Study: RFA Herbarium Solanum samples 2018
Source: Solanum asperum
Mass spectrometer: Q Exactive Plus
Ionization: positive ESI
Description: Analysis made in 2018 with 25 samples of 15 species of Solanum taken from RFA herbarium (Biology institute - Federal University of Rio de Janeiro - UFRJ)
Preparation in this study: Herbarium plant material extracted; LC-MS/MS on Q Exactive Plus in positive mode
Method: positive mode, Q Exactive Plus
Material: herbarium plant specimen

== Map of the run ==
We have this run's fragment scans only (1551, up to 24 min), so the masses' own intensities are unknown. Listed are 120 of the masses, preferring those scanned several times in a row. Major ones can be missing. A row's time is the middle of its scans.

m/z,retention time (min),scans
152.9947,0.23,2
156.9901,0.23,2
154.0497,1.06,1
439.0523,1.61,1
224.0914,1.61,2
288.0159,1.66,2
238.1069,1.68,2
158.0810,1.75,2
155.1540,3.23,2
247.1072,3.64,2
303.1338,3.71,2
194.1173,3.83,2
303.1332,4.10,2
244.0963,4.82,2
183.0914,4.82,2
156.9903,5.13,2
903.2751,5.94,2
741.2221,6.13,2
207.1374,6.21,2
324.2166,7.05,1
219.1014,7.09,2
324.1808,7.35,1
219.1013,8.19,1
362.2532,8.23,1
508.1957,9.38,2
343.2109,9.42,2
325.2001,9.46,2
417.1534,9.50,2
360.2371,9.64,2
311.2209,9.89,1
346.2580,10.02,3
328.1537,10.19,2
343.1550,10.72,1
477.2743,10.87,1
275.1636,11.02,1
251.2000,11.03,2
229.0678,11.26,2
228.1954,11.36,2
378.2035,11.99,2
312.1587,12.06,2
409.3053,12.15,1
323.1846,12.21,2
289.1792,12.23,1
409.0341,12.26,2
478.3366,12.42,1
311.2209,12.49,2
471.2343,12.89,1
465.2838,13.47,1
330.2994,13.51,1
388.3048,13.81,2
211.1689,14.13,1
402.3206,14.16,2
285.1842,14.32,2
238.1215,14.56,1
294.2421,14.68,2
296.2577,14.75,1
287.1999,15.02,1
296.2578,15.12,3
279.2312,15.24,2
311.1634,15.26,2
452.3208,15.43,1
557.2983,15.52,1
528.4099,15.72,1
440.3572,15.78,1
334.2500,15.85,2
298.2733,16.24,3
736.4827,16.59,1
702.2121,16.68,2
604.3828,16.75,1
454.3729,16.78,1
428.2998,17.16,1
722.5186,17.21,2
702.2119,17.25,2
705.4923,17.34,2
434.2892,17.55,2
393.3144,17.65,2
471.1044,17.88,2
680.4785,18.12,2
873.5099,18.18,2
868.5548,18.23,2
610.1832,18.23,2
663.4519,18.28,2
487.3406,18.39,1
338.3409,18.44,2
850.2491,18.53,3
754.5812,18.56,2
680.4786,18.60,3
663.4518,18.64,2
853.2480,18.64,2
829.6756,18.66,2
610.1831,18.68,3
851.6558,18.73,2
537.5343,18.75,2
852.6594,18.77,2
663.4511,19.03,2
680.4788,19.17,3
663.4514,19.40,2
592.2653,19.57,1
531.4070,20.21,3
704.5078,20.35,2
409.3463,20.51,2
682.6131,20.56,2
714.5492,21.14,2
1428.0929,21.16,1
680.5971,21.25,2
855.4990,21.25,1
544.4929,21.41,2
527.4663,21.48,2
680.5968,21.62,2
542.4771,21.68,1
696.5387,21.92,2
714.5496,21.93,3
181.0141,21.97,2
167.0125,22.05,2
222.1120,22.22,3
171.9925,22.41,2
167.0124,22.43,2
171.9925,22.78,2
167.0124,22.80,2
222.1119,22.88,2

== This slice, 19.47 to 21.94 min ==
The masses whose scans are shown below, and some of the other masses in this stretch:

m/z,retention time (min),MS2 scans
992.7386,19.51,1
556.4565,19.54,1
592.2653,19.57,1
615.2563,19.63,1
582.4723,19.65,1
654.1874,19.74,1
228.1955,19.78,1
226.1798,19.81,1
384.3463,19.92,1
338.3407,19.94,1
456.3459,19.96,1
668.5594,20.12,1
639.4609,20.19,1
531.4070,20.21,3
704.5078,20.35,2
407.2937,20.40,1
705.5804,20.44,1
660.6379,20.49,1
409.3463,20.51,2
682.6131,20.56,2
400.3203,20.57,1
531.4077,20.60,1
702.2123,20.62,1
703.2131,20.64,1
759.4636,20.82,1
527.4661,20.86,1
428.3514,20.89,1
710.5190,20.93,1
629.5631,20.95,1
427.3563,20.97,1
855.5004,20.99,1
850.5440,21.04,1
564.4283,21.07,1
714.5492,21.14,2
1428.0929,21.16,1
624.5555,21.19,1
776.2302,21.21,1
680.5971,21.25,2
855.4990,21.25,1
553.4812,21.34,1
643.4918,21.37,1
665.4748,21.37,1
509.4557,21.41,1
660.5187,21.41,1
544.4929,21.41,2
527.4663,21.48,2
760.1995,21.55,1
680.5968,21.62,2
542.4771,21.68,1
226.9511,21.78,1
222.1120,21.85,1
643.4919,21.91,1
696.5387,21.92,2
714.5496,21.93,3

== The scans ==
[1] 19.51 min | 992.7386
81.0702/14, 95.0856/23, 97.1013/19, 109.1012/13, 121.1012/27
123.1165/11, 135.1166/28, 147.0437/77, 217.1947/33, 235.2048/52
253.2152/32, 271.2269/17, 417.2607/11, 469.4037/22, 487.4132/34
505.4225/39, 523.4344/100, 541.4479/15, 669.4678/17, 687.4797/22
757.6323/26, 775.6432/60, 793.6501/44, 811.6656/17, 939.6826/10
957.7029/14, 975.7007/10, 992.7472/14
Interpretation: Losses from the precursor: H2O + NH3 to 957.7029. By mass alone: 135.1166 C10H15+, 123.1165 C9H15+, 121.1012 C9H13+, 109.1012 C8H13+, 97.1013 C7H13+, 95.0856 C7H11+, 81.0702 C6H9+.

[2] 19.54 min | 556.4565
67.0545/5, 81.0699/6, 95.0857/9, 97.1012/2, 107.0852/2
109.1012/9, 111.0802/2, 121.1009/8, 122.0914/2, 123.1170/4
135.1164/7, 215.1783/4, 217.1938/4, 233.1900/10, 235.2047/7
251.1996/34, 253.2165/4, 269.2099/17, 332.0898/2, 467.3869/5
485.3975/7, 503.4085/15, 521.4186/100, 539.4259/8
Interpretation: Ion C32H62NO6+, likely [M+NH4]+ of C32H58O6; structure open. Confidence 0.98.
Peaks: 521.4186 C32H57O5+ loss of H2O + NH3; 503.4085 C32H55O4+ loss of 2 H2O + NH3; 485.3975 C32H53O3+; 467.3869 C32H51O2+; 269.2099 C16H29O3+; 253.2165 C16H29O2+; 251.1996 C16H27O2+; 235.2047 C16H27O+; 233.1900 C16H25O+; 215.1783 C16H23+; 135.1164 C10H15+; 121.1009 C9H13+; 109.1012 C8H13+; 95.0857 C7H11+; 81.0699 C6H9+; 67.0545 C5H7+

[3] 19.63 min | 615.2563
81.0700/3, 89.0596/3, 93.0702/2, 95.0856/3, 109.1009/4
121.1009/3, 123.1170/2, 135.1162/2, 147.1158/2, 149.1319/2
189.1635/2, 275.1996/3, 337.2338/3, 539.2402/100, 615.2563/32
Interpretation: Ranked ion formulas (unconfirmed): C34H40NaO9+ 0.08.

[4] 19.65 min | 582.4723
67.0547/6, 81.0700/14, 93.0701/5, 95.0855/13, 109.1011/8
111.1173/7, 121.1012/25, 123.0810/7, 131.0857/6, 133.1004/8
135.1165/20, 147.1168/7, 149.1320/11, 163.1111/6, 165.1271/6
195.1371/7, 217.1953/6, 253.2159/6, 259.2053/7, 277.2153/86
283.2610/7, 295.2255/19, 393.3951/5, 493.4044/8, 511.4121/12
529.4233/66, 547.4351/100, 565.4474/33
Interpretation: Best ion formula, uncertain: C34H64NO6+. Confidence 0.77.
Peaks: 547.4351 C34H59O5+ loss of H2O + NH3; 529.4233 C34H57O4+ loss of 2 H2O + NH3; 493.4044 C34H53O2+; 295.2255 C18H31O3+; 277.2153 C18H29O2+; 259.2053 C18H27O+; 253.2159 C16H29O2+; 217.1953 C16H25+; 195.1371 C12H19O2+; 165.1271 C11H17O+; 163.1111 C11H15O+; 149.1320 C11H17+; 147.1168 C11H15+; 135.1165 C10H15+; 133.1004 C10H13+; 131.0857 C10H11+; 123.0810 C8H11O+; 121.1012 C9H13+; 111.1173 C8H15+; 109.1011 C8H13+; 95.0855 C7H11+; 93.0701 C7H9+; 81.0700 C6H9+; 67.0547 C5H7+

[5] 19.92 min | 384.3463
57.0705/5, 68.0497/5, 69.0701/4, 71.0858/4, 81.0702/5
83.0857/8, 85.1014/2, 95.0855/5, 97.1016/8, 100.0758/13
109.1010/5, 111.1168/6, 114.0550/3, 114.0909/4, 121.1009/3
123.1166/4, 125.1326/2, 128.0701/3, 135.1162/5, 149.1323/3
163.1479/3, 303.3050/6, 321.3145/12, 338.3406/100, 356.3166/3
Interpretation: Ion C23H46NO3+, likely [M+H]+ of C23H45NO3; structure open. Confidence 0.94. Likely class: Fatty Acyls.
Peaks: 338.3406 C22H44NO+ loss of CH2O2; 321.3145 C22H41O+ loss of CH5NO2; 303.3050 C22H39+; 135.1162 C10H15+; 111.1168 C8H15+; 109.1010 C8H13+; 100.0758 C5H10NO+; 97.1016 C7H13+; 95.0855 C7H11+; 83.0857 C6H11+; 81.0702 C6H9+; 71.0858 C5H11+; 68.0497 C4H6N+; 57.0705 C4H9+

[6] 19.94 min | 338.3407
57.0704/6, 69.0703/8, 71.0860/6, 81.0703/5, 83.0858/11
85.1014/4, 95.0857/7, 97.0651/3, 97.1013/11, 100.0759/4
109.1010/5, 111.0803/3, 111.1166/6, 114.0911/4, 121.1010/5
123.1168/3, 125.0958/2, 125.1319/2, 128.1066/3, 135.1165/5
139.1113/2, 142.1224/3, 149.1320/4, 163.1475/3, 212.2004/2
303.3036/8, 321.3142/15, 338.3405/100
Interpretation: Composition C22H44NO+; not identified further. Confidence 1.00.
Peaks: 338.3405 precursor; 321.3142 C22H41O+ loss of NH3; 303.3036 C22H39+ loss of H2O + NH3; 212.2004 C13H26NO+; 163.1475 C12H19+; 149.1320 C11H17+; 142.1224 C8H16NO+; 139.1113 C9H15O+; 135.1165 C10H15+; 128.1066 C7H14NO+; 125.1319 C9H17+; 125.0958 C8H13O+; 123.1168 C9H15+; 121.1010 C9H13+; 114.0911 C6H12NO+; 111.1166 C8H15+; 111.0803 C7H11O+; 109.1010 C8H13+; 100.0759 C5H10NO+; 97.1013 C7H13+; 97.0651 C6H9O+; 95.0857 C7H11+; 85.1014 C6H13+; 83.0858 C6H11+; 81.0703 C6H9+; 71.0860 C5H11+; 69.0703 C5H9+; 57.0704 C4H9+

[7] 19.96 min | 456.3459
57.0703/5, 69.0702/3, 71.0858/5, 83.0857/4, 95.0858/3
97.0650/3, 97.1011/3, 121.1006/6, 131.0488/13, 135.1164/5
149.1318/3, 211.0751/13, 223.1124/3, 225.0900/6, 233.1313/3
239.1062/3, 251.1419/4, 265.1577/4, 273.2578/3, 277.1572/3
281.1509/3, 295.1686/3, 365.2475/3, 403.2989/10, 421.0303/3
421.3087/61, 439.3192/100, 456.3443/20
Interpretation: Composition C29H46NO3+; not identified further. Confidence 0.98.
Peaks: 456.3443 precursor; 439.3192 C29H43O3+ loss of NH3; 421.3087 C29H41O2+ loss of H2O + NH3; 403.2989 C29H39O+ loss of 2 H2O + NH3; 225.0900 C15H13O2+; 211.0751 C14H11O2+; 135.1164 C10H15+; 131.0488 C9H7O+; 121.1006 C9H13+; 71.0858 C5H11+; 57.0703 C4H9+

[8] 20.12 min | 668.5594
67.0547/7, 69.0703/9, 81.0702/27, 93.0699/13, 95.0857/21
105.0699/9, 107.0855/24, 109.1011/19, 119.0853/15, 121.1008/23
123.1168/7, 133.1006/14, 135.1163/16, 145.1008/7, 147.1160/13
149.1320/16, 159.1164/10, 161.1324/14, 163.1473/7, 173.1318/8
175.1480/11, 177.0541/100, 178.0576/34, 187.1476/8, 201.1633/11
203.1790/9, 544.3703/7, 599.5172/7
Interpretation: By mass alone: 173.1318 C13H17+, 161.1324 C12H17+, 159.1164 C12H15+, 149.1320 C11H17+, 145.1008 C11H13+, 135.1163 C10H15+, 133.1006 C10H13+, 123.1168 C9H15+, 121.1008 C9H13+, 119.0853 C9H11+, 109.1011 C8H13+, 107.0855 C8H11+, 105.0699 C8H9+, 95.0857 C7H11+, 93.0699 C7H9+, 81.0702 C6H9+.

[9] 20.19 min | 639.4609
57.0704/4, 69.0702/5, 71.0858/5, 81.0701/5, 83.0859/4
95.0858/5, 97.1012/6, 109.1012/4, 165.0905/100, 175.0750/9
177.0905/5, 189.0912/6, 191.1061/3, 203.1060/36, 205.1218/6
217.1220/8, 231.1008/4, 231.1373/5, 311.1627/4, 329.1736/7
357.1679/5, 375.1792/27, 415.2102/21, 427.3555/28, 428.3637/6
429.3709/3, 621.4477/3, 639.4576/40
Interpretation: Best ion formula, uncertain: C40H63O6+. Confidence 0.53.
Peaks: 639.4576 precursor; 427.3555 C29H47O2+; 415.2102 C24H31O6+; 375.1792 C21H27O6+; 329.1736 C20H25O4+; 231.1373 C15H19O2+; 217.1220 C14H17O2+; 205.1218 C13H17O2+; 203.1060 C13H15O2+; 189.0912 C12H13O2+; 177.0905 C11H13O2+; 175.0750 C11H11O2+; 165.0905 C10H13O2+; 97.1012 C7H13+; 95.0858 C7H11+; 83.0859 C6H11+; 81.0701 C6H9+; 71.0858 C5H11+; 69.0702 C5H9+

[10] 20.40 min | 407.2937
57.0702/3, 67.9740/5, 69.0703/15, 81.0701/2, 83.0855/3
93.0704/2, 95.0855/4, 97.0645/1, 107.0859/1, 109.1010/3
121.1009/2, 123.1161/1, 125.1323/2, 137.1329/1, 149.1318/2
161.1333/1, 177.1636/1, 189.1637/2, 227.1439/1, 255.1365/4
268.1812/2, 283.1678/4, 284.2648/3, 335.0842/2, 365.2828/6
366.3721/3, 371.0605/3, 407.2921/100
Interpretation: Losses from the precursor: C2H2O to 365.2828. By mass alone: 125.1323 C9H17+, 121.1009 C9H13+, 109.1010 C8H13+, 97.0645 C6H9O+, 95.0855 C7H11+, 83.0855 C6H11+, 81.0701 C6H9+, 57.0702 C4H9+.

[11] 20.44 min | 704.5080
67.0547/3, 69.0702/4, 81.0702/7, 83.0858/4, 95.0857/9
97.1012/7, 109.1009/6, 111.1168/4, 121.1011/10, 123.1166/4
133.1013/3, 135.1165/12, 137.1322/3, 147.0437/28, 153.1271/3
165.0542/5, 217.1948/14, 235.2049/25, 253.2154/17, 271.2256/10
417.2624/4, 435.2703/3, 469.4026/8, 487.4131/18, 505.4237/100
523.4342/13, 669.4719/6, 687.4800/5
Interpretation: Composition C41H70NO8+; not identified further. Confidence 0.96.
Peaks: 687.4800 C41H67O8+ loss of NH3; 669.4719 C41H65O7+ loss of H2O + NH3; 523.4342 C32H59O5+; 505.4237 C32H57O4+; 487.4131 C32H55O3+; 469.4026 C32H53O2+; 271.2256 C16H31O3+; 253.2154 C16H29O2+; 235.2049 C16H27O+; 217.1948 C16H25+; 165.0542 C9H9O3+; 147.0437 C9H7O2+; 135.1165 C10H15+; 121.1011 C9H13+; 109.1009 C8H13+; 97.1012 C7H13+; 95.0857 C7H11+; 81.0702 C6H9+

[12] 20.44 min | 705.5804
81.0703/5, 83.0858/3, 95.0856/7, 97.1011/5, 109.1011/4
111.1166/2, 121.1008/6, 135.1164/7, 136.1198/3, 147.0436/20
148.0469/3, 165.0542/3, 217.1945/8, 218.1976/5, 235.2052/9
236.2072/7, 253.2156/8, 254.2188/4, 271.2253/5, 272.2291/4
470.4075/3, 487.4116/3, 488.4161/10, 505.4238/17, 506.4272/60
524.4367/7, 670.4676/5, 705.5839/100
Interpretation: By mass alone: 135.1164 C10H15+, 121.1008 C9H13+, 109.1011 C8H13+, 97.1011 C7H13+, 95.0856 C7H11+, 83.0858 C6H11+.

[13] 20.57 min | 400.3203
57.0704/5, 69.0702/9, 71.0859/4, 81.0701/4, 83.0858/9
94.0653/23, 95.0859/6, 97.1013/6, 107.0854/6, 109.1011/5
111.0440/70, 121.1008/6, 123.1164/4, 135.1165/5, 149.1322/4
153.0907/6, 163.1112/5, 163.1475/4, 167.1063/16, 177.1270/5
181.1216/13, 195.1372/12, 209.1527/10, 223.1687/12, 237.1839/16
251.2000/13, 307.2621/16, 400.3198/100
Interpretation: Best ion formula, uncertain: C26H42NO2+. Confidence 0.59.
Peaks: 400.3198 precursor; 307.2621 C20H35O2+ loss of C6H7N; 251.2000 C16H27O2+; 237.1839 C15H25O2+; 223.1687 C14H23O2+; 209.1527 C13H21O2+; 195.1372 C12H19O2+; 181.1216 C11H17O2+; 177.1270 C12H17O+; 167.1063 C10H15O2+; 163.1475 C12H19+; 163.1112 C11H15O+; 153.0907 C9H13O2+; 149.1322 C11H17+; 135.1165 C10H15+; 123.1164 C9H15+; 121.1008 C9H13+; 111.0440 C6H7O2+; 109.1011 C8H13+; 107.0854 C8H11+; 97.1013 C7H13+; 95.0859 C7H11+; 94.0653 C6H8N+; 83.0858 C6H11+; 81.0701 C6H9+; 71.0859 C5H11+; 69.0702 C5H9+; 57.0704 C4H9+

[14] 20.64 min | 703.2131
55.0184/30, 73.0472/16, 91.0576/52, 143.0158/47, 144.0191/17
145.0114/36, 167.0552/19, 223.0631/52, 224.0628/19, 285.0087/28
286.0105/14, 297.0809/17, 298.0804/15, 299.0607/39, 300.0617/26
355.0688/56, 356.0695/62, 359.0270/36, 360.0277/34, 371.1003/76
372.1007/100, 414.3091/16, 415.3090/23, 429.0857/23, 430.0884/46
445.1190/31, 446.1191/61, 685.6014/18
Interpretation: No confident match or formula.

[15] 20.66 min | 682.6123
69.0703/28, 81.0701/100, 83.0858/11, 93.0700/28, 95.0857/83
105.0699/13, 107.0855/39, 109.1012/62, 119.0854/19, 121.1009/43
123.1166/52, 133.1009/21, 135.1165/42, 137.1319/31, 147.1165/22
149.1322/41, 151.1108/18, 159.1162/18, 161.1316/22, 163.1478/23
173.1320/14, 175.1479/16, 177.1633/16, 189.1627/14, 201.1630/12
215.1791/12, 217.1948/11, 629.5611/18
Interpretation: Ranked ion formulas (unconfirmed): C45H80NO3+ 0.81. If right, neutral C45H76O3, [M+NH4]+. If C45H80NO3+: peaks explained: 217.1948 C16H25+, 215.1791 C16H23+, 201.1630 C15H21+, 189.1627 C14H21+, 177.1633 C13H21+, 175.1479 C13H19+, 173.1320 C13H17+, 163.1478 C12H19+, 161.1316 C12H17+, 159.1162 C12H15+, 151.1108 C10H15O+, 149.1322 C11H17+, 147.1165 C11H15+, 137.1319 C10H17+, 135.1165 C10H15+, 133.1009 C10H13+, 123.1166 C9H15+, 121.1009 C9H13+, 119.0854 C9H11+, 109.1012 C8H13+, 107.0855 C8H11+, 105.0699 C8H9+, 95.0857 C7H11+, 93.0700 C7H9+, 83.0858 C6H11+, 81.0701 C6H9+, 69.0703 C5H9+.

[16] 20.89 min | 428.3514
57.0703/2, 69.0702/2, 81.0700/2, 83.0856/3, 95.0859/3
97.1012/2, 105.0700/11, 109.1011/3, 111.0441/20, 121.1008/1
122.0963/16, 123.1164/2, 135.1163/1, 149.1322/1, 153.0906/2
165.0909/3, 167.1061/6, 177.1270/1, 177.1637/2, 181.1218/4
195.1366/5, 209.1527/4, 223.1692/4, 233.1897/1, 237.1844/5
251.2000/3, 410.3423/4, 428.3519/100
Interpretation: Ion C28H46NO2+, likely [M+H]+ of C28H45NO2; structure open. Confidence 0.77.
Peaks: 428.3519 precursor; 410.3423 C28H44NO+ loss of H2O; 251.2000 C16H27O2+; 237.1844 C15H25O2+; 233.1897 C16H25O+; 223.1692 C14H23O2+; 209.1527 C13H21O2+; 181.1218 C11H17O2+; 177.1637 C13H21+; 177.1270 C12H17O+; 167.1061 C10H15O2+; 165.0909 C10H13O2+; 153.0906 C9H13O2+; 149.1322 C11H17+; 135.1163 C10H15+; 123.1164 C9H15+; 122.0963 C8H12N+; 121.1008 C9H13+; 111.0441 C6H7O2+; 109.1011 C8H13+; 105.0700 C8H9+; 97.1012 C7H13+; 95.0859 C7H11+; 83.0856 C6H11+; 81.0700 C6H9+; 69.0702 C5H9+; 57.0703 C4H9+

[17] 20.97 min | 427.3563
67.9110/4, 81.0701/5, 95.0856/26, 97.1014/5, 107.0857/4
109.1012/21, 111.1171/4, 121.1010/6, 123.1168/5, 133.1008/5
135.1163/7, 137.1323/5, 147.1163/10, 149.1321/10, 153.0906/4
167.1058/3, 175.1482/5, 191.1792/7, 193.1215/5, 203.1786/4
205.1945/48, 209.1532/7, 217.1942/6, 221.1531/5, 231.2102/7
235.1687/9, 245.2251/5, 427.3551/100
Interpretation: Composition C29H47O2+; not identified further. Confidence 0.97.
Peaks: 427.3551 precursor; 245.2251 C18H29+; 235.1687 C15H23O2+; 231.2102 C17H27+; 221.1531 C14H21O2+; 217.1942 C16H25+; 209.1532 C13H21O2+; 205.1945 C15H25+; 203.1786 C15H23+; 193.1215 C12H17O2+; 191.1792 C14H23+; 175.1482 C13H19+; 167.1058 C10H15O2+; 153.0906 C9H13O2+; 149.1321 C11H17+; 147.1163 C11H15+; 137.1323 C10H17+; 135.1163 C10H15+; 133.1008 C10H13+; 123.1168 C9H15+; 121.1010 C9H13+; 111.1171 C8H15+; 109.1012 C8H13+; 107.0857 C8H11+; 97.1014 C7H13+; 95.0856 C7H11+; 81.0701 C6H9+

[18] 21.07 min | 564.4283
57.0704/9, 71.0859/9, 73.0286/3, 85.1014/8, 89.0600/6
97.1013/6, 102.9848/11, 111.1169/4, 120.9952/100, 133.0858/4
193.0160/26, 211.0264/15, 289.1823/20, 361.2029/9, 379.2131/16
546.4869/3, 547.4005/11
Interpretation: Composition C30H62NO6S+; not identified further. Confidence 0.98.
Peaks: 547.4005 C30H59O6S+ loss of NH3; 289.1823 C15H29O3S+; 211.0264 C6H11O6S+; 193.0160 C6H9O5S+; 120.9952 C3H5O3S+; 111.1169 C8H15+; 102.9848 C3H3O2S+; 97.1013 C7H13+; 85.1014 C6H13+; 71.0859 C5H11+; 57.0704 C4H9+

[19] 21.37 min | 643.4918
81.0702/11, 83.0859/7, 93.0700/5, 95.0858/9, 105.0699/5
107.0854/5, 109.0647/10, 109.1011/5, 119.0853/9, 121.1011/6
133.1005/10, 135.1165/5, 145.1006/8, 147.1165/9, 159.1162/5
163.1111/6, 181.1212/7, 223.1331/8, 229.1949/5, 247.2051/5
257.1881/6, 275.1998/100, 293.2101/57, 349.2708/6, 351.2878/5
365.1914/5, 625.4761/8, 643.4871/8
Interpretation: Best ion formula, uncertain: C40H67O6+. Another ion of the same compound would help confirm this. Confidence 0.66.
Peaks: 643.4871 precursor; 293.2101 C18H29O3+; 275.1998 C18H27O2+; 247.2051 C17H27O+; 229.1949 C17H25+; 223.1331 C13H19O3+; 181.1212 C11H17O2+; 163.1111 C11H15O+; 159.1162 C12H15+; 147.1165 C11H15+; 145.1006 C11H13+; 135.1165 C10H15+; 133.1005 C10H13+; 121.1011 C9H13+; 119.0853 C9H11+; 109.1011 C8H13+; 109.0647 C7H9O+; 107.0854 C8H11+; 105.0699 C8H9+; 95.0858 C7H11+; 93.0700 C7H9+; 83.0859 C6H11+; 81.0702 C6H9+

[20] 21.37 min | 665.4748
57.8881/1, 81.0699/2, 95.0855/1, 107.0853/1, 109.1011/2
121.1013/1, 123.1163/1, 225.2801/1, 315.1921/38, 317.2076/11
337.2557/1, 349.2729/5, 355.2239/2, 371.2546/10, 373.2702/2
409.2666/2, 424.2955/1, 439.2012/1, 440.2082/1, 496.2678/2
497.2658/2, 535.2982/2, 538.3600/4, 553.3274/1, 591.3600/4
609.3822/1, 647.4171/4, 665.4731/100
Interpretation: Ion C40H66NaO6+, likely [M+Na]+ of C40H66O6; structure open. Another ion of the same compound would help confirm this. Confidence 0.84.
Peaks: 665.4731 precursor; 373.2702 C22H38NaO3+; 371.2546 C22H36NaO3+; 355.2239 C21H32NaO3+; 349.2729 C22H37O3+; 317.2076 C18H30NaO3+; 315.1921 C18H28NaO3+; 109.1011 C8H13+; 81.0699 C6H9+

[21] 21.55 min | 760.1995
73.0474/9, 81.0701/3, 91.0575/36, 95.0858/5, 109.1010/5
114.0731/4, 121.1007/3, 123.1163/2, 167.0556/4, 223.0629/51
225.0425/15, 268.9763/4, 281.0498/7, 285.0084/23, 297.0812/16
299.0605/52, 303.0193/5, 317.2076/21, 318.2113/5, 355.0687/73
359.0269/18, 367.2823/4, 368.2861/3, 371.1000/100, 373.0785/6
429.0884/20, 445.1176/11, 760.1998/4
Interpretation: Reads as siloxane background ion. Confidence 0.95.

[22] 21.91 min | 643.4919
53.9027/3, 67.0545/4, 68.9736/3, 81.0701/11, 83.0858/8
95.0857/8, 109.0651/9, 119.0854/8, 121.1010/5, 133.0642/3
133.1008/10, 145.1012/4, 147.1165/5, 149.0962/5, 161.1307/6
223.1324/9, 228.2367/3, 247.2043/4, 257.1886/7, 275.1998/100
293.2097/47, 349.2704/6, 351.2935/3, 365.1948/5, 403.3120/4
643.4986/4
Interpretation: By mass alone: 149.0962 C10H13O+, 133.1008 C10H13+, 119.0854 C9H11+, 109.0651 C7H9O+, 95.0857 C7H11+, 83.0858 C6H11+, 81.0701 C6H9+.

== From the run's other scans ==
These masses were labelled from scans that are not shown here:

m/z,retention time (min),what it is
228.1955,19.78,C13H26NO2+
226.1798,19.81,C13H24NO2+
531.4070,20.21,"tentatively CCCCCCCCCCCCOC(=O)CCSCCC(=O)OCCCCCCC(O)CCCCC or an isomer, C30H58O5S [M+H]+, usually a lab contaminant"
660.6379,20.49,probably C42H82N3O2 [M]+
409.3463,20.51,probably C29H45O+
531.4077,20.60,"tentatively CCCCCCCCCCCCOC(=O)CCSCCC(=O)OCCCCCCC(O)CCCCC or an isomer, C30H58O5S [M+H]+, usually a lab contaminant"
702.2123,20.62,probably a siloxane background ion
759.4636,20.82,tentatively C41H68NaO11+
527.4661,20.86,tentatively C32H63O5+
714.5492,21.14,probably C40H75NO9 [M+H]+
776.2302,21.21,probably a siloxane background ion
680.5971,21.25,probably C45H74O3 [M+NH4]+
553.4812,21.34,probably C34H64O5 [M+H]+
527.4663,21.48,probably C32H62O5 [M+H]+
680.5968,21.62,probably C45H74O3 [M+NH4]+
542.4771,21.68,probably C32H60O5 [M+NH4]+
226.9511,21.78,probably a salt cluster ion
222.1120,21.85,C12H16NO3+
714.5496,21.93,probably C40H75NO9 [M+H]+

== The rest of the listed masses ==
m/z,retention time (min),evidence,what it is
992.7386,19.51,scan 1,unassigned
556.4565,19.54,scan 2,probably C32H58O6 [M+NH4]+
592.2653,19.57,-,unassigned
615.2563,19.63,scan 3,unassigned
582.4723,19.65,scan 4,tentatively C34H64NO6+
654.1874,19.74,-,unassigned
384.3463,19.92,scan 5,probably C23H45NO3 [M+H]+
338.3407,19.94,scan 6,C22H44NO+
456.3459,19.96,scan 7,C29H46NO3+
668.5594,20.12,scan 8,unassigned
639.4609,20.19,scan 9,tentatively C40H63O6+
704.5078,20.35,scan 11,C41H70NO8+
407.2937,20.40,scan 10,unassigned
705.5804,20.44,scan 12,unassigned
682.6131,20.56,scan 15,unassigned
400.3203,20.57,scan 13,tentatively C26H42NO2+
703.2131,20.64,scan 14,unassigned
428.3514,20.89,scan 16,probably C28H45NO2 [M+H]+
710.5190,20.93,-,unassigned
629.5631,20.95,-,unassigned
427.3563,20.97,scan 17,C29H47O2+
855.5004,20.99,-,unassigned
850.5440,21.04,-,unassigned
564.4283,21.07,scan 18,C30H62NO6S+
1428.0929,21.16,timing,probably [2M+H]+ of the molecule that gives 714.5492 (C40H75NO9)
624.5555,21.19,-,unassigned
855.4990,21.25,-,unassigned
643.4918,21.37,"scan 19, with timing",probably [M+H]+ of the molecule that gives 665.4748 (C40H66O6)
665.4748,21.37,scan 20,probably C40H66O6 [M+Na]+
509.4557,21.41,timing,probably [M+H-H2O]+ of the molecule that gives 527.4663 (C32H62O5)
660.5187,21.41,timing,probably [M+NH4]+ of the molecule that gives 665.4748 (C40H66O6)
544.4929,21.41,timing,probably [M+NH4]+ of the molecule that gives 527.4663 (C32H62O5)
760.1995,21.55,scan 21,probably a siloxane background ion
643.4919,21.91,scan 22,unassigned
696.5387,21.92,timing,probably [M+H-H2O]+ of the molecule that gives 714.5496 (C40H75NO9)

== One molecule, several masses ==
- At 21.14 min, 2 masses probably come from one molecule, C40H75NO9: 714.5492 [M+H]+ and 1428.0929 [2M+H]+.
- At 21.37 min, 3 masses probably come from one molecule, C40H66O6: 665.4748 [M+Na]+, 643.4918 [M+H]+ and 660.5187 [M+NH4]+.
- At 21.48 min, 3 masses probably come from one molecule, C32H62O5: 527.4663 [M+H]+, 544.4929 [M+NH4]+ and 509.4557 [M+H-H2O]+.
- At 21.93 min, 2 masses probably come from one molecule, C40H75NO9: 714.5496 [M+H]+ and 696.5387 [M+H-H2O]+.